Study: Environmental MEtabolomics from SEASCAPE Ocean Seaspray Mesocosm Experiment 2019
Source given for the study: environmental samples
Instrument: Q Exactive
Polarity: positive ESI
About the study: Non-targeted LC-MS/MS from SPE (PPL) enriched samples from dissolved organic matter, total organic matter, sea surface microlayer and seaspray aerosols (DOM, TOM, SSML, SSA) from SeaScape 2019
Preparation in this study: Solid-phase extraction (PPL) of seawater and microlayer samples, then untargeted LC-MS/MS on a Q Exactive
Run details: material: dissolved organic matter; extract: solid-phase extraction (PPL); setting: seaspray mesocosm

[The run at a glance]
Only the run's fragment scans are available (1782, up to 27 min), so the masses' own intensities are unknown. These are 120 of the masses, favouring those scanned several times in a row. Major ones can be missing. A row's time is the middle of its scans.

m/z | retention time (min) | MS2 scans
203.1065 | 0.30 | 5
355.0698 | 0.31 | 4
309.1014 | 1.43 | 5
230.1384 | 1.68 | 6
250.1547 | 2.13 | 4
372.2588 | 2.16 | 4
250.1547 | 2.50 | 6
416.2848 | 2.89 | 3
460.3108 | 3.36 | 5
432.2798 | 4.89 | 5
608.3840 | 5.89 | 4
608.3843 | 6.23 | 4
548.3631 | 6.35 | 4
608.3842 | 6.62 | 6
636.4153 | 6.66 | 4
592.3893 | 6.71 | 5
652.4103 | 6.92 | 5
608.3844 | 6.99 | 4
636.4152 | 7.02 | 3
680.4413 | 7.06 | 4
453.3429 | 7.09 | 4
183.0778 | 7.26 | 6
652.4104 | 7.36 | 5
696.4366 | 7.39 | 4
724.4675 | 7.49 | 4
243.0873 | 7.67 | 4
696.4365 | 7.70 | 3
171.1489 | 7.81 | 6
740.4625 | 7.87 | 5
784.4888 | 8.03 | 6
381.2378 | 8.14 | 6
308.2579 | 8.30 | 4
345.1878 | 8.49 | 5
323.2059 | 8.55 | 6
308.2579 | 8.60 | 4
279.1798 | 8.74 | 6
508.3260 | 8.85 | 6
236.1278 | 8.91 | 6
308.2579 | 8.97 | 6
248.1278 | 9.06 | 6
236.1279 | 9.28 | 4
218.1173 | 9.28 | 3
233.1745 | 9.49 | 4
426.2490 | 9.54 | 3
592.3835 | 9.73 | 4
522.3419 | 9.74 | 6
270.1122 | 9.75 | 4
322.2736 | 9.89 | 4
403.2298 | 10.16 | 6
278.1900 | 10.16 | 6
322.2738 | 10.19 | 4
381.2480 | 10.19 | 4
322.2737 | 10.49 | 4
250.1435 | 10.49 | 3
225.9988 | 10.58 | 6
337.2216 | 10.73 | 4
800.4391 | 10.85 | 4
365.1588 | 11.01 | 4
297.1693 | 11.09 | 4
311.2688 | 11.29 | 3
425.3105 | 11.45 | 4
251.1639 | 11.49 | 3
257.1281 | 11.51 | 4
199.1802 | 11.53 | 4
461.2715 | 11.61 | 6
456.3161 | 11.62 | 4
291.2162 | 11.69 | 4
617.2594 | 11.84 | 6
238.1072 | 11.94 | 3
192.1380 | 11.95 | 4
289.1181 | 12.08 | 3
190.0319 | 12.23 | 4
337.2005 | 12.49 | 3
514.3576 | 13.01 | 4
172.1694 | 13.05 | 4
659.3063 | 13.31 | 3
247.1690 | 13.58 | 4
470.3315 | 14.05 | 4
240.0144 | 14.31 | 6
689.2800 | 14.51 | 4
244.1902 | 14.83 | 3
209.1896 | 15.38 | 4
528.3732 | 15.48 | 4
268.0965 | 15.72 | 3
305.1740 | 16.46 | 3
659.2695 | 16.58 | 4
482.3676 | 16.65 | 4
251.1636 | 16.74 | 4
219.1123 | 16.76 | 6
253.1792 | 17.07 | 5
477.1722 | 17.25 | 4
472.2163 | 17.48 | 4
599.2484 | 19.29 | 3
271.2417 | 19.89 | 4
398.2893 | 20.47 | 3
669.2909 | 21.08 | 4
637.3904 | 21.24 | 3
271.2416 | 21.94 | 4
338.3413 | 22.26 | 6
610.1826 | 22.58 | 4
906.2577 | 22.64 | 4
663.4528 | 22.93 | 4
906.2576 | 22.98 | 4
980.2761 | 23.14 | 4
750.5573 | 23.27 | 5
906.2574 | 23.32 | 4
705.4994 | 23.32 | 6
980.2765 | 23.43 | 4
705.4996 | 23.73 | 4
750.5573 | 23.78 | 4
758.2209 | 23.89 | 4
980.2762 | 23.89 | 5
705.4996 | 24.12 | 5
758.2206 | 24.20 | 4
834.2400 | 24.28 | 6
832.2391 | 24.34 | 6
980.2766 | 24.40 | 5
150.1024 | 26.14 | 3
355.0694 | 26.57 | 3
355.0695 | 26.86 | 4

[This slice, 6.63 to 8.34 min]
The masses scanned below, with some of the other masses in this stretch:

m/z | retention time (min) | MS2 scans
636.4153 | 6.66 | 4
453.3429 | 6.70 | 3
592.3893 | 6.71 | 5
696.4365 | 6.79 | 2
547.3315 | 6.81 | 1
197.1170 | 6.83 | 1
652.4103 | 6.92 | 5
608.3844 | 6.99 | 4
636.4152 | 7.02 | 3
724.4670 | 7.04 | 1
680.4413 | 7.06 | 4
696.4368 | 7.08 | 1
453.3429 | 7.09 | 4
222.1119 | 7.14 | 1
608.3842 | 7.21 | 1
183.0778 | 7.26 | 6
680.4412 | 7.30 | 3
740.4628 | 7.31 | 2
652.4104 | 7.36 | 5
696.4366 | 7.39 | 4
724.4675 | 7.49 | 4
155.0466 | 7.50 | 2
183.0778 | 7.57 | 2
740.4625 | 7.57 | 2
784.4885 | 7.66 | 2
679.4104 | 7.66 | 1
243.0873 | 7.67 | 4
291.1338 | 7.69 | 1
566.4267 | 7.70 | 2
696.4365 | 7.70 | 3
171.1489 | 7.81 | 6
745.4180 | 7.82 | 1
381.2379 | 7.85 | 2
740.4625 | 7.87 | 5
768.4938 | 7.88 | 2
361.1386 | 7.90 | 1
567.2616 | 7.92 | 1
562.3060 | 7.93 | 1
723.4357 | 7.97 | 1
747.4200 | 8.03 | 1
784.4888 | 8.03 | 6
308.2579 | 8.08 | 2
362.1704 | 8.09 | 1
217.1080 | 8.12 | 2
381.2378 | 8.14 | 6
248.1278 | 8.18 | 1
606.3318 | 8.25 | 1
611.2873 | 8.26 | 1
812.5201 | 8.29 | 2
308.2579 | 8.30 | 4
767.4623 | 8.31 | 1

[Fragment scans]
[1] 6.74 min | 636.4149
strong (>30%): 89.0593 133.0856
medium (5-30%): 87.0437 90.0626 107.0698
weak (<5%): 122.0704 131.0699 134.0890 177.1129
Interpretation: Likely formula C28H58O14 ([M+NH4]+, ion C28H62NO14+). Confidence 0.94. Likely class: Organooxygen compounds.
Ranked candidates for C28H58O14 [M+NH4]+: 19% CCOCCOCCOCCOCCOCCOCCOCCOCCOCCOCCOCCOCCOCCO; 13% OCCOCCOCCOCCOCCOCCOCCCCOCCOCCOCCOCCOCCOCCO (in silico); 68% none of these
Annotated peaks: m/z 87.0437 C4H7O2+; m/z 89.0593 C4H9O2+; m/z 107.0698 C4H11O3+; m/z 133.0856 C6H13O3+

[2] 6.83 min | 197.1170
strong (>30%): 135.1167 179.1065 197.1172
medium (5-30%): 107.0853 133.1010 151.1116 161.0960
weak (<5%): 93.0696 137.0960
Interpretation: [M+H]+, C11H16O3, CC1(C)CC(O)CC2(C)OC(=O)C=C12, Loliolide [level 2] Stereochemistry is not determined. Class: Organoheterocyclic compounds / Benzofurans.
Annotated peaks: m/z 93.0696 C7H9+; m/z 107.0853 C8H11+ (C3H6O3 lost); m/z 133.1010 C10H13+ (CH2O2 + H2O lost); m/z 135.1167 C10H15+ (CH2O3 lost); m/z 137.0960 C9H13O+ (C2H4O2 lost); m/z 151.1116 C10H15O+ (CH2O2 lost); m/z 161.0960 C11H13O+ (2 H2O lost); m/z 179.1065 C11H15O2+ (H2O lost); m/z 197.1172 C11H17O3+ (precursor)

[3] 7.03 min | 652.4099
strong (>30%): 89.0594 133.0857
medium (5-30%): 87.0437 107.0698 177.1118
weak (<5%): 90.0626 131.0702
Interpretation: [M+NH4]+ of C28H58O15. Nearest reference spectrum HO-PEG14-OH, OCCOCCOCCOCCOCCOCCOCCOCCOCCOCCOCCOCCOCCOCCO; the fit is partial, so an isomer is as likely.
Annotated peaks: m/z 87.0437 C4H7O2+; m/z 89.0594 C4H9O2+; m/z 131.0702 C6H11O3+; m/z 133.0857 C6H13O3+; m/z 177.1118 C8H17O4+

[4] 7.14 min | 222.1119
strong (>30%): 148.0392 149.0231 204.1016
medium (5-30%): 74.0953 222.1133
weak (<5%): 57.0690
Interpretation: Likely formula C12H15NO3 ([M+H]+, ion C12H16NO3+). Confidence 1.00. Likely class: Benzene and substituted derivatives.
Ranked candidates for C12H15NO3 [M+H]+: 12% 2-(butylcarbamoyl)benzoic acid, CCCCNC(=O)c1ccccc1C(=O)O; 9% 2-(2-methylpropylcarbamoyl)benzoic acid, CC(C)CNC(=O)c1ccccc1C(=O)O; 79% none of these
Annotated peaks: m/z 57.0690 C4H9+; m/z 74.0953 C4H12N+; m/z 148.0392 C8H6NO2+ (C4H10O lost); m/z 149.0231 C8H5O3+ (C4H11N lost); m/z 204.1016 C12H14NO2+ (H2O lost); m/z 222.1133 C12H16NO3+ (precursor)

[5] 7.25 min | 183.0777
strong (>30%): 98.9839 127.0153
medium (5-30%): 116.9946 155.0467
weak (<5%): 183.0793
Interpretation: Best structure, with high confidence: Triethyl phosphate, CCOP(=O)(OCC)OCC (C6H15O4P, [M+H]+). Confidence 0.98. Likely class: Organic phosphoric acids and derivatives.
Ranked candidates for C6H15O4P [M+H]+: 98% Triethyl phosphate, CCOP(=O)(OCC)OCC; 2% none of these
Annotated peaks: m/z 98.9839 H4O4P+ (C6H12 lost); m/z 127.0153 C2H8O4P+ (C4H8 lost); m/z 155.0467 C4H12O4P+ (C2H4 lost); m/z 183.0793 C6H16O4P+ (precursor)

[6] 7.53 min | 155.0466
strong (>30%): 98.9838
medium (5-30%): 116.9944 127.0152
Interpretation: Composition C4H12O4P+; not identified further. Confidence 1.00. Likely class: Organic phosphoric acids and derivatives. Possibly formed in the source.
Annotated peaks: m/z 98.9838 H4O4P+ (C4H8 lost); m/z 127.0152 C2H8O4P+ (C2H4 lost)

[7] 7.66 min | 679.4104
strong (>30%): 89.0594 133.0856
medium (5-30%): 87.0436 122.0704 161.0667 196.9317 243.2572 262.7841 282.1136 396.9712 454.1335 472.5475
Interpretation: Tentatively HO-PEG15-OH, OCCOCCOCCOCCOCCOCCOCCOCCOCCOCCOCCOCCOCCOCCOCCO (C30H62O16, [M+H]+). Confidence 0.57. Likely class: Organooxygen compounds. This scan alone may not settle the call.
Ranked candidates for C30H62O16 [M+H]+: 57% HO-PEG15-OH, OCCOCCOCCOCCOCCOCCOCCOCCOCCOCCOCCOCCOCCOCCOCCO; 43% none of these
Annotated peaks: m/z 87.0436 C4H7O2+; m/z 89.0594 C4H9O2+; m/z 133.0856 C6H13O3+

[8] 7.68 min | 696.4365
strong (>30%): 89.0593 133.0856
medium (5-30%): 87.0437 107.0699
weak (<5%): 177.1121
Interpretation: Elutes with scan 7, and the two masses fit one molecule, C30H62O16, as [M+H]+ there and [M+NH4]+ here. [M+NH4]+ of C30H62O16, probably HO-PEG15-OH, OCCOCCOCCOCCOCCOCCOCCOCCOCCOCCOCCOCCOCCOCCOCCO. Confidence 0.89. Likely class: Organooxygen compounds.
Ranked candidates for C30H62O16 [M+NH4]+: 89% HO-PEG15-OH, OCCOCCOCCOCCOCCOCCOCCOCCOCCOCCOCCOCCOCCOCCOCCO; 11% none of these
Annotated peaks: m/z 87.0437 C4H7O2+; m/z 89.0593 C4H9O2+ (piece *CCOCCO); m/z 107.0699 C4H11O3+ (piece *OCCOCCO); m/z 133.0856 C6H13O3+ (piece *CCOCCOCCO); m/z 177.1121 C8H17O4+ (piece *CCOCCOCCOCCO)

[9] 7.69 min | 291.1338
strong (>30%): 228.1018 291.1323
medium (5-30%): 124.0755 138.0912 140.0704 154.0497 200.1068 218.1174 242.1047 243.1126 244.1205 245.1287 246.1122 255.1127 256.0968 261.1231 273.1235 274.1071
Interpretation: Likely formula C15H18N2O4 ([M+H]+, ion C15H19N2O4+). Confidence 0.81.
Annotated peaks: m/z 124.0755 C7H10NO+; m/z 138.0912 C8H12NO+; m/z 140.0704 C7H10NO2+; m/z 154.0497 C7H8NO3+; m/z 200.1068 C13H14NO+ (C2H5NO3 lost); m/z 218.1174 C13H16NO2+ (C2H3NO2 lost); m/z 228.1018 C14H14NO2+ (CH5NO2 lost); m/z 242.1047 C14H14N2O2+•; m/z 243.1126 C14H15N2O2+ (CH4O2 lost); m/z 244.1205 C14H16N2O2+•; m/z 245.1287 C14H17N2O2+ (CH2O2 lost); m/z 246.1122 C14H16NO3+ (CH3NO lost); m/z 255.1127 C15H15N2O2+ (2 H2O lost); m/z 256.0968 C15H14NO3+ (H2O + NH3 lost); m/z 261.1231 C14H17N2O3+ (CH2O lost); m/z 273.1235 C15H17N2O3+ (H2O lost); m/z 274.1071 C15H16NO4+ (NH3 lost); m/z 291.1323 C15H19N2O4+ (precursor)

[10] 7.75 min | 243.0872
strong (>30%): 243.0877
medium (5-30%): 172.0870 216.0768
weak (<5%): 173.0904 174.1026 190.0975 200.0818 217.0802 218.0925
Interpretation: Level 2: lumichrome | C12H10N4O2 | [M+H]+ | Cc1cc2nc3[nH]c(=O)[nH]c(=O)c3nc2cc1C. Compound class: Pteridines and derivatives.
Annotated peaks: m/z 172.0870 C10H10N3+ (C2HNO2 lost); m/z 200.0818 C11H10N3O+ (HNCO lost); m/z 216.0768 C11H10N3O2+ (HCN lost); m/z 243.0877 C12H11N4O2+ (precursor)

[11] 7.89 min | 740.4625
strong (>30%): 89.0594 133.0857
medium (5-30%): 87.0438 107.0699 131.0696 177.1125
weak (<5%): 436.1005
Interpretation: [M+NH4]+ of C32H66O17, probably HO-PEG16-OH, OCCOCCOCCOCCOCCOCCOCCOCCOCCOCCOCCOCCOCCOCCOCCOCCO. Confidence 0.83. Likely class: Organooxygen compounds.
Ranked candidates for C32H66O17 [M+NH4]+: 83% HO-PEG16-OH, OCCOCCOCCOCCOCCOCCOCCOCCOCCOCCOCCOCCOCCOCCOCCOCCO; 17% none of these
Annotated peaks: m/z 87.0438 C4H7O2+; m/z 89.0594 C4H9O2+ (piece *CCOCCO); m/z 107.0699 C4H11O3+ (piece *OCCOCCO); m/z 131.0696 C6H11O3+; m/z 133.0857 C6H13O3+ (piece *CCOCCOCCO); m/z 177.1125 C8H17O4+ (piece *CCOCCOCCOCCO)

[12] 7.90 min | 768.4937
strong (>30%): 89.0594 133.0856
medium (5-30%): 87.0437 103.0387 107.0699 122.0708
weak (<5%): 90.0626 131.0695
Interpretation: Likely formula C34H70O17 ([M+NH4]+, ion C34H74NO17+). Confidence 0.82. Likely class: Organooxygen compounds.
Ranked candidates for C34H70O17 [M+NH4]+: 14% CCOCCOCCOCCOCCOCCOCCOCCOCCOCCOCCOCCOCCOCCOCCOCCOCCO (in silico); 86% none of these
Annotated peaks: m/z 87.0437 C4H7O2+; m/z 89.0594 C4H9O2+; m/z 103.0387 C4H7O3+; m/z 107.0699 C4H11O3+; m/z 131.0695 C6H11O3+; m/z 133.0856 C6H13O3+

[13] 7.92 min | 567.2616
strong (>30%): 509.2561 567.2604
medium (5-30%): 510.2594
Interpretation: Tentatively COC(=O)COCCOCCOCCOCCOCCOCCOCCOCCOCCOCC(=O)O (C23H44O14, [M+Na]+). Confidence 0.51.
Ranked candidates for C23H44O14 [M+Na]+: 51% COC(=O)COCCOCCOCCOCCOCCOCCOCCOCCOCCOCC(=O)O; 49% none of these
Annotated peaks: m/z 509.2561 C21H42NaO12+ (C2H2O2 lost); m/z 567.2604 C23H44NaO14+ (precursor)

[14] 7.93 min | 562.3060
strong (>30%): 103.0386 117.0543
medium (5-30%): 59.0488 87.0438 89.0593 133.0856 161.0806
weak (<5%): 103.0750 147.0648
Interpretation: Comes out with scan 13, and together they fit one molecule, C23H44O14, as [M+Na]+ there and [M+NH4]+ here. Tentatively COC(=O)COCCOCCOCCOCCOCCOCCOCCOCCOCCOCC(=O)O (C23H44O14, [M+NH4]+). Confidence 0.63. Likely class: Carboxylic acids and derivatives.
Ranked candidates for C23H44O14 [M+NH4]+: 63% COC(=O)COCCOCCOCCOCCOCCOCCOCCOCCOCCOCC(=O)O; 37% none of these
Annotated peaks: m/z 59.0488 C3H7O+; m/z 87.0438 C4H7O2+; m/z 89.0593 C4H9O2+; m/z 103.0386 C4H7O3+; m/z 103.0750 C5H11O2+; m/z 117.0543 C5H9O3+; m/z 133.0856 C6H13O3+; m/z 161.0806 C7H13O4+

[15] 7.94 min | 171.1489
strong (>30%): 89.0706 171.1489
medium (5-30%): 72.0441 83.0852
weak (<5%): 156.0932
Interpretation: Likely formula C9H18N2O ([M+H]+, ion C9H19N2O+). Confidence 0.90.
Ranked candidates for C9H18N2O [M+H]+: 28% 3-Cyclohexyl-1,1-dimethylurea, CN(C)C(=O)NC1CCCCC1; 72% none of these
Annotated peaks: m/z 72.0441 C3H6NO+ (C6H13N lost); m/z 83.0852 C6H11+ (C3H8N2O lost); m/z 89.0706 C3H9N2O+ (C6H10 lost); m/z 171.1489 C9H19N2O+ (precursor)

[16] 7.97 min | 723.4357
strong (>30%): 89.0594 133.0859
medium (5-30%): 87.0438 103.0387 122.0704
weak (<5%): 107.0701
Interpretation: Best structure, with high confidence: HO-PEG16-OH, OCCOCCOCCOCCOCCOCCOCCOCCOCCOCCOCCOCCOCCOCCOCCOCCO (C32H66O17, [M+H]+). Confidence 0.94. Likely class: Organooxygen compounds.
Ranked candidates for C32H66O17 [M+H]+: 94% HO-PEG16-OH, OCCOCCOCCOCCOCCOCCOCCOCCOCCOCCOCCOCCOCCOCCOCCOCCO; 6% none of these
Annotated peaks: m/z 87.0438 C4H7O2+; m/z 89.0594 C4H9O2+ (piece *CCOCCO); m/z 103.0387 C4H7O3+; m/z 107.0701 C4H11O3+ (piece *OCCOCCO); m/z 133.0859 C6H13O3+ (piece *CCOCCOCCO)

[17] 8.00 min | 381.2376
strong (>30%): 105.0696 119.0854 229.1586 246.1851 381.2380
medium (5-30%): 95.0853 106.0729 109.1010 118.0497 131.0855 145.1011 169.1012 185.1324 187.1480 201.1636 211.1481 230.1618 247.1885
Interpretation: Formula only (level 4): ion C20H33N2O5+; adduct uncertain.
Annotated peaks: m/z 95.0853 C7H11+; m/z 105.0696 C8H9+; m/z 109.1010 C8H13+; m/z 118.0497 C4H8NO3+; m/z 119.0854 C9H11+; m/z 131.0855 C10H11+; m/z 145.1011 C11H13+; m/z 169.1012 C13H13+; m/z 185.1324 C14H17+; m/z 187.1480 C14H19+; m/z 201.1636 C15H21+; m/z 229.1586 C16H21O+; m/z 246.1851 C16H24NO+; m/z 381.2380 C20H33N2O5+ (precursor)

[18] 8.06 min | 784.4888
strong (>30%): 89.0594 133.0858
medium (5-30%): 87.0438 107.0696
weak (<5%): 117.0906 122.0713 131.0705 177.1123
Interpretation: [M+NH4]+ of C34H70O18, probably HO-PEG17-OH, OCCOCCOCCOCCOCCOCCOCCOCCOCCOCCOCCOCCOCCOCCOCCOCCOCCO. Confidence 0.86. Likely class: Organooxygen compounds.
Ranked candidates for C34H70O18 [M+NH4]+: 86% HO-PEG17-OH, OCCOCCOCCOCCOCCOCCOCCOCCOCCOCCOCCOCCOCCOCCOCCOCCOCCO; 14% none of these
Annotated peaks: m/z 87.0438 C4H7O2+; m/z 89.0594 C4H9O2+ (piece *CCOCCO); m/z 107.0696 C4H11O3+ (piece *OCCOCCO); m/z 131.0705 C6H11O3+; m/z 133.0858 C6H13O3+ (piece *CCOCCOCCO)

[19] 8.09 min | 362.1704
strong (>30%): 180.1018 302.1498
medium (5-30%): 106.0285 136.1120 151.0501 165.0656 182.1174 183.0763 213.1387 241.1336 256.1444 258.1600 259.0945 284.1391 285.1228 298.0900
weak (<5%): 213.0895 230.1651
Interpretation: Best ion formula, uncertain: C18H24N3O5+. Confidence 0.64.
Annotated peaks: m/z 106.0285 C6H4NO+; m/z 136.1120 C9H14N+; m/z 151.0501 C7H7N2O2+; m/z 165.0656 C8H9N2O2+; m/z 180.1018 C10H14NO2+; m/z 182.1174 C10H16NO2+; m/z 183.0763 C8H11N2O3+; m/z 213.1387 C14H17N2+; m/z 230.1651 C14H20N3+; m/z 241.1336 C15H17N2O+; m/z 256.1444 C15H18N3O+; m/z 258.1600 C15H20N3O+; m/z 284.1391 C16H18N3O2+ (C2H6O3 lost); m/z 285.1228 C16H17N2O3+ (C2H7NO2 lost); m/z 302.1498 C16H20N3O3+ (C2H4O2 lost)

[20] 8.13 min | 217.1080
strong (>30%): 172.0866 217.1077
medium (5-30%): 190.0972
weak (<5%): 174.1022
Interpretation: Likely formula C11H12N4O ([M+H]+, ion C11H13N4O+). Confidence 0.95.
Annotated peaks: m/z 172.0866 C10H10N3+ (CH3NO lost); m/z 190.0972 C10H12N3O+ (HCN lost); m/z 217.1077 C11H13N4O+ (precursor)

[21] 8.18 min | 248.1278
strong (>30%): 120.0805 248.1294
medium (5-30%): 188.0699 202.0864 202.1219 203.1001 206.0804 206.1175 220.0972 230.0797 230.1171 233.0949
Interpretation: Likely formula C14H17NO3 ([M+H]+, ion C14H18NO3+). Confidence 0.80.
Annotated peaks: m/z 120.0805 C8H10N+; m/z 188.0699 C11H10NO2+ (C3H8O lost); m/z 202.0864 C12H12NO2+ (C2H6O lost); m/z 202.1219 C13H16NO+ (CH2O2 lost); m/z 206.0804 C11H12NO3+ (C3H6 lost); m/z 206.1175 C12H16NO2+ (C2H2O lost); m/z 220.0972 C12H14NO3+ (C2H4 lost); m/z 230.1171 C14H16NO2+ (H2O lost); m/z 248.1294 C14H18NO3+ (precursor)

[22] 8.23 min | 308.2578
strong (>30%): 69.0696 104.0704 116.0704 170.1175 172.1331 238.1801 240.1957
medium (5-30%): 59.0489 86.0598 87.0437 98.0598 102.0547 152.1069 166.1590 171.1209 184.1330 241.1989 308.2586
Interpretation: Composition C19H34NO2+; not identified further. Confidence 1.00.
Annotated peaks: m/z 59.0489 C3H7O+; m/z 69.0696 C5H9+; m/z 86.0598 C4H8NO+; m/z 87.0437 C4H7O2+; m/z 98.0598 C5H8NO+; m/z 102.0547 C4H8NO2+; m/z 104.0704 C4H10NO2+; m/z 116.0704 C5H10NO2+; m/z 152.1069 C9H14NO+; m/z 166.1590 C11H20N+; m/z 170.1175 C9H16NO2+; m/z 172.1331 C9H18NO2+; m/z 184.1330 C10H18NO2+; m/z 238.1801 C14H24NO2+ (C5H10 lost); m/z 240.1957 C14H26NO2+ (C5H8 lost); m/z 308.2586 C19H34NO2+ (precursor)

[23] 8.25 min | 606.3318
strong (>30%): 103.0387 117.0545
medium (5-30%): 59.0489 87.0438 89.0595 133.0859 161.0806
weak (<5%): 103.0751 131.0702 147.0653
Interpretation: [M+NH4]+ of C25H48O15, probably COC(=O)COCCOCCOCCOCCOCCOCCOCCOCCOCCOCCOCC(=O)O. Confidence 0.71. Likely class: Carboxylic acids and derivatives.
Ranked candidates for C25H48O15 [M+NH4]+: 71% COC(=O)COCCOCCOCCOCCOCCOCCOCCOCCOCCOCCOCC(=O)O; 29% none of these
Annotated peaks: m/z 59.0489 C3H7O+; m/z 87.0438 C4H7O2+; m/z 89.0595 C4H9O2+; m/z 103.0387 C4H7O3+; m/z 117.0545 C5H9O3+ (piece *CCOCC(=O)OC); m/z 133.0859 C6H13O3+; m/z 161.0806 C7H13O4+ (piece *CCOCCOCC(=O)OC)

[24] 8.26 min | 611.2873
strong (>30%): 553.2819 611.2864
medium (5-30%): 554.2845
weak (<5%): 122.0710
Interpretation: Appears at about the same time as scan 23, and together they fit one molecule, C25H48O15, as [M+NH4]+ there and [M+Na]+ here. Tentatively COC(=O)COCCOCCOCCOCCOCCOCCOCCOCCOCCOCCOCC(=O)O (C25H48O15, [M+Na]+). Confidence 0.66. Likely class: Carboxylic acids and derivatives. This ion alone may not settle the call.
Annotated peaks: m/z 553.2819 C23H46NaO13+ (C2H2O2 lost); m/z 611.2864 C25H48NaO15+ (precursor)

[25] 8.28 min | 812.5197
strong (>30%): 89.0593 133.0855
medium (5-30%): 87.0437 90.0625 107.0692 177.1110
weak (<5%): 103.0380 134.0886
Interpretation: Likely formula C36H74O18 ([M+NH4]+, ion C36H78NO18+). Confidence 0.85. Likely class: Organooxygen compounds. This scan alone may not settle the call.
Ranked candidates for C36H74O18 [M+NH4]+: 29% CCC(COCCOCCOCCOCCOCCO)(COCCOCCOCCOCCOCCO)COCCOCCOCCOCCOCCO; 4% CCC(COCCOCCOCCOCCO)(COCCOCCOCCOCCO)COCCOCCOCCOCCOCCOCCOCCO (in silico); 3% CCC(CO)(COCCOCCOCCOCCOCCOCCOCCO)COCCOCCOCCOCCOCCOCCOCCOCCO (in silico); 64% none of these
Annotated peaks: m/z 87.0437 C4H7O2+; m/z 89.0593 C4H9O2+; m/z 103.0380 C4H7O3+; m/z 107.0692 C4H11O3+; m/z 133.0855 C6H13O3+; m/z 177.1110 C8H17O4+

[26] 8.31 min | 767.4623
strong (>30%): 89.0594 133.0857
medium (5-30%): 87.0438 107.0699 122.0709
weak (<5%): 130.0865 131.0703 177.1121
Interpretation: [M+H]+ of C34H70O18, probably HO-PEG17-OH, OCCOCCOCCOCCOCCOCCOCCOCCOCCOCCOCCOCCOCCOCCOCCOCCOCCO. Confidence 0.80. Likely class: Organooxygen compounds.
Ranked candidates for C34H70O18 [M+H]+: 80% HO-PEG17-OH, OCCOCCOCCOCCOCCOCCOCCOCCOCCOCCOCCOCCOCCOCCOCCOCCOCCO; 20% none of these
Annotated peaks: m/z 87.0438 C4H7O2+; m/z 89.0594 C4H9O2+ (piece *CCOCCO); m/z 107.0699 C4H11O3+ (piece *OCCOCCO); m/z 131.0703 C6H11O3+; m/z 133.0857 C6H13O3+ (piece *CCOCCOCCO)

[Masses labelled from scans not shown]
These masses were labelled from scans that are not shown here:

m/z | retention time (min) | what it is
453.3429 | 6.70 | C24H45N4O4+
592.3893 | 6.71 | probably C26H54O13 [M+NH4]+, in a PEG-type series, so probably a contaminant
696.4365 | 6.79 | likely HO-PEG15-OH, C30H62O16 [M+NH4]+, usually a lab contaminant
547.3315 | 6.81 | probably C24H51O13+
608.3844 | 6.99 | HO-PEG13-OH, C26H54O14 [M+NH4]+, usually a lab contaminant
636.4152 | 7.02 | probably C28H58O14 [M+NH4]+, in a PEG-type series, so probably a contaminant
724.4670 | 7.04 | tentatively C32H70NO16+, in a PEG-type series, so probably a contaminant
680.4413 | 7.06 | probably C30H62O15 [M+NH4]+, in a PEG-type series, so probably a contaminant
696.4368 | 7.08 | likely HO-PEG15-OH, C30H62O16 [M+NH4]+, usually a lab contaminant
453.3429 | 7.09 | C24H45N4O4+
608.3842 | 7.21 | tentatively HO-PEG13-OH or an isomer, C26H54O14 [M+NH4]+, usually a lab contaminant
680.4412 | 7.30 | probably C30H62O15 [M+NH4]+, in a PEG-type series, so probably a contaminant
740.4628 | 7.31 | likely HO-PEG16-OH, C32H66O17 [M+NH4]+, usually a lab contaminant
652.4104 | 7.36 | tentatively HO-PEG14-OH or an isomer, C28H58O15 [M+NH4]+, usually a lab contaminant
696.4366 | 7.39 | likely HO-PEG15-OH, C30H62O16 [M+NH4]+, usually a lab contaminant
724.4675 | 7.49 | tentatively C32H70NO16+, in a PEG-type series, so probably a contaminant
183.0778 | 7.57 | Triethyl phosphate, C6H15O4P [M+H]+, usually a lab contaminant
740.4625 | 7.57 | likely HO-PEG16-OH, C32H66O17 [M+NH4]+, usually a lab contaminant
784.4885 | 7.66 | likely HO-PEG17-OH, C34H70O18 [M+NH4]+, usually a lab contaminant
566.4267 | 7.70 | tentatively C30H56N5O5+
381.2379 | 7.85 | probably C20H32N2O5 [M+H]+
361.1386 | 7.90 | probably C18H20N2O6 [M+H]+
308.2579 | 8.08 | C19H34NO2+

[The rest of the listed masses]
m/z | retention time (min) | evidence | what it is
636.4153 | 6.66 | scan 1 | probably C28H58O14 [M+NH4]+, in a PEG-type series, so probably a contaminant
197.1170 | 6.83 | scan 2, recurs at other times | putatively Loliolide, C11H16O3 [M+H]+ (perhaps background, or a peak's tail)
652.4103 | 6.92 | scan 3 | tentatively HO-PEG14-OH or an isomer, C28H58O15 [M+NH4]+, usually a lab contaminant
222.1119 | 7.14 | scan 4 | probably C12H15NO3 [M+H]+
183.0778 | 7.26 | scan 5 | Triethyl phosphate, C6H15O4P [M+H]+, usually a lab contaminant
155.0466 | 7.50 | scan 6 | C4H12O4P+
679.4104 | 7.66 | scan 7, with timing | probably [M+H]+ of the molecule that gives 696.4365 (likely HO-PEG15-OH), usually a lab contaminant
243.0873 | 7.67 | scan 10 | putatively lumichrome, C12H10N4O2 [M+H]+
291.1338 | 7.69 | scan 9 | probably C15H18N2O4 [M+H]+
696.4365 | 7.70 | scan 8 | likely HO-PEG15-OH, C30H62O16 [M+NH4]+, usually a lab contaminant
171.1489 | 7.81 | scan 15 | probably C9H18N2O [M+H]+
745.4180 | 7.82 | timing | probably [M+Na]+ of the molecule that gives 740.4625 (likely HO-PEG16-OH), usually a lab contaminant
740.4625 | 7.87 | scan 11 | likely HO-PEG16-OH, C32H66O17 [M+NH4]+, usually a lab contaminant
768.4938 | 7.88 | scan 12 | probably C34H70O17 [M+NH4]+, in a PEG-type series, so probably a contaminant
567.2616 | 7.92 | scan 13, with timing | probably [M+Na]+ of the molecule that gives 562.3060 (tentatively COC(=O)COCCOCCOCCOCCOCCOCCOCCOCCOCCOCC(=O)O), usually a lab contaminant
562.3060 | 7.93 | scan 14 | tentatively COC(=O)COCCOCCOCCOCCOCCOCCOCCOCCOCCOCC(=O)O, C23H44O14 [M+NH4]+, usually a lab contaminant
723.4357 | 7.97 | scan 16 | HO-PEG16-OH, C32H66O17 [M+H]+, usually a lab contaminant
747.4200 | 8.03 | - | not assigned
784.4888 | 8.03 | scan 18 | likely HO-PEG17-OH, C34H70O18 [M+NH4]+, usually a lab contaminant
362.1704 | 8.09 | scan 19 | tentatively C18H24N3O5+
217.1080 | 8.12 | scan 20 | probably C11H12N4O [M+H]+
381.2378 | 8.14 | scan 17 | C20H33N2O5+
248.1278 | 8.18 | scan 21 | probably C14H17NO3 [M+H]+
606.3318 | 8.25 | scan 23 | likely COC(=O)COCCOCCOCCOCCOCCOCCOCCOCCOCCOCCOCC(=O)O, C25H48O15 [M+NH4]+, usually a lab contaminant
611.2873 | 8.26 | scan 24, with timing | probably [M+Na]+ of the molecule that gives 606.3318 (C25H48O15), usually a lab contaminant
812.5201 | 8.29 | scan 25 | probably C36H74O18 [M+NH4]+, in a PEG-type series, so probably a contaminant
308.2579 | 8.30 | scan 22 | C19H34NO2+
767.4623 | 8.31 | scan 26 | likely HO-PEG17-OH, C34H70O18 [M+H]+, usually a lab contaminant

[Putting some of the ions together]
- At 7.70 min, 2 masses probably come from one molecule, likely HO-PEG15-OH (C30H62O16), usually a lab contaminant: 696.4365 [M+NH4]+ and 679.4104 [M+H]+.
- At 7.87 min, 2 masses probably come from one molecule, likely HO-PEG16-OH (C32H66O17), usually a lab contaminant: 740.4625 [M+NH4]+ and 745.4180 [M+Na]+.
- At 7.93 min, 2 masses probably come from one molecule, tentatively COC(=O)COCCOCCOCCOCCOCCOCCOCCOCCOCCOCC(=O)O (C23H44O14), usually a lab contaminant: 562.3060 [M+NH4]+ and 567.2616 [M+Na]+.
- At 8.25 min, 2 masses probably come from one molecule, likely COC(=O)COCCOCCOCCOCCOCCOCCOCCOCCOCCOCCOCC(=O)O (C25H48O15), usually a lab contaminant: 606.3318 [M+NH4]+ and 611.2873 [M+Na]+.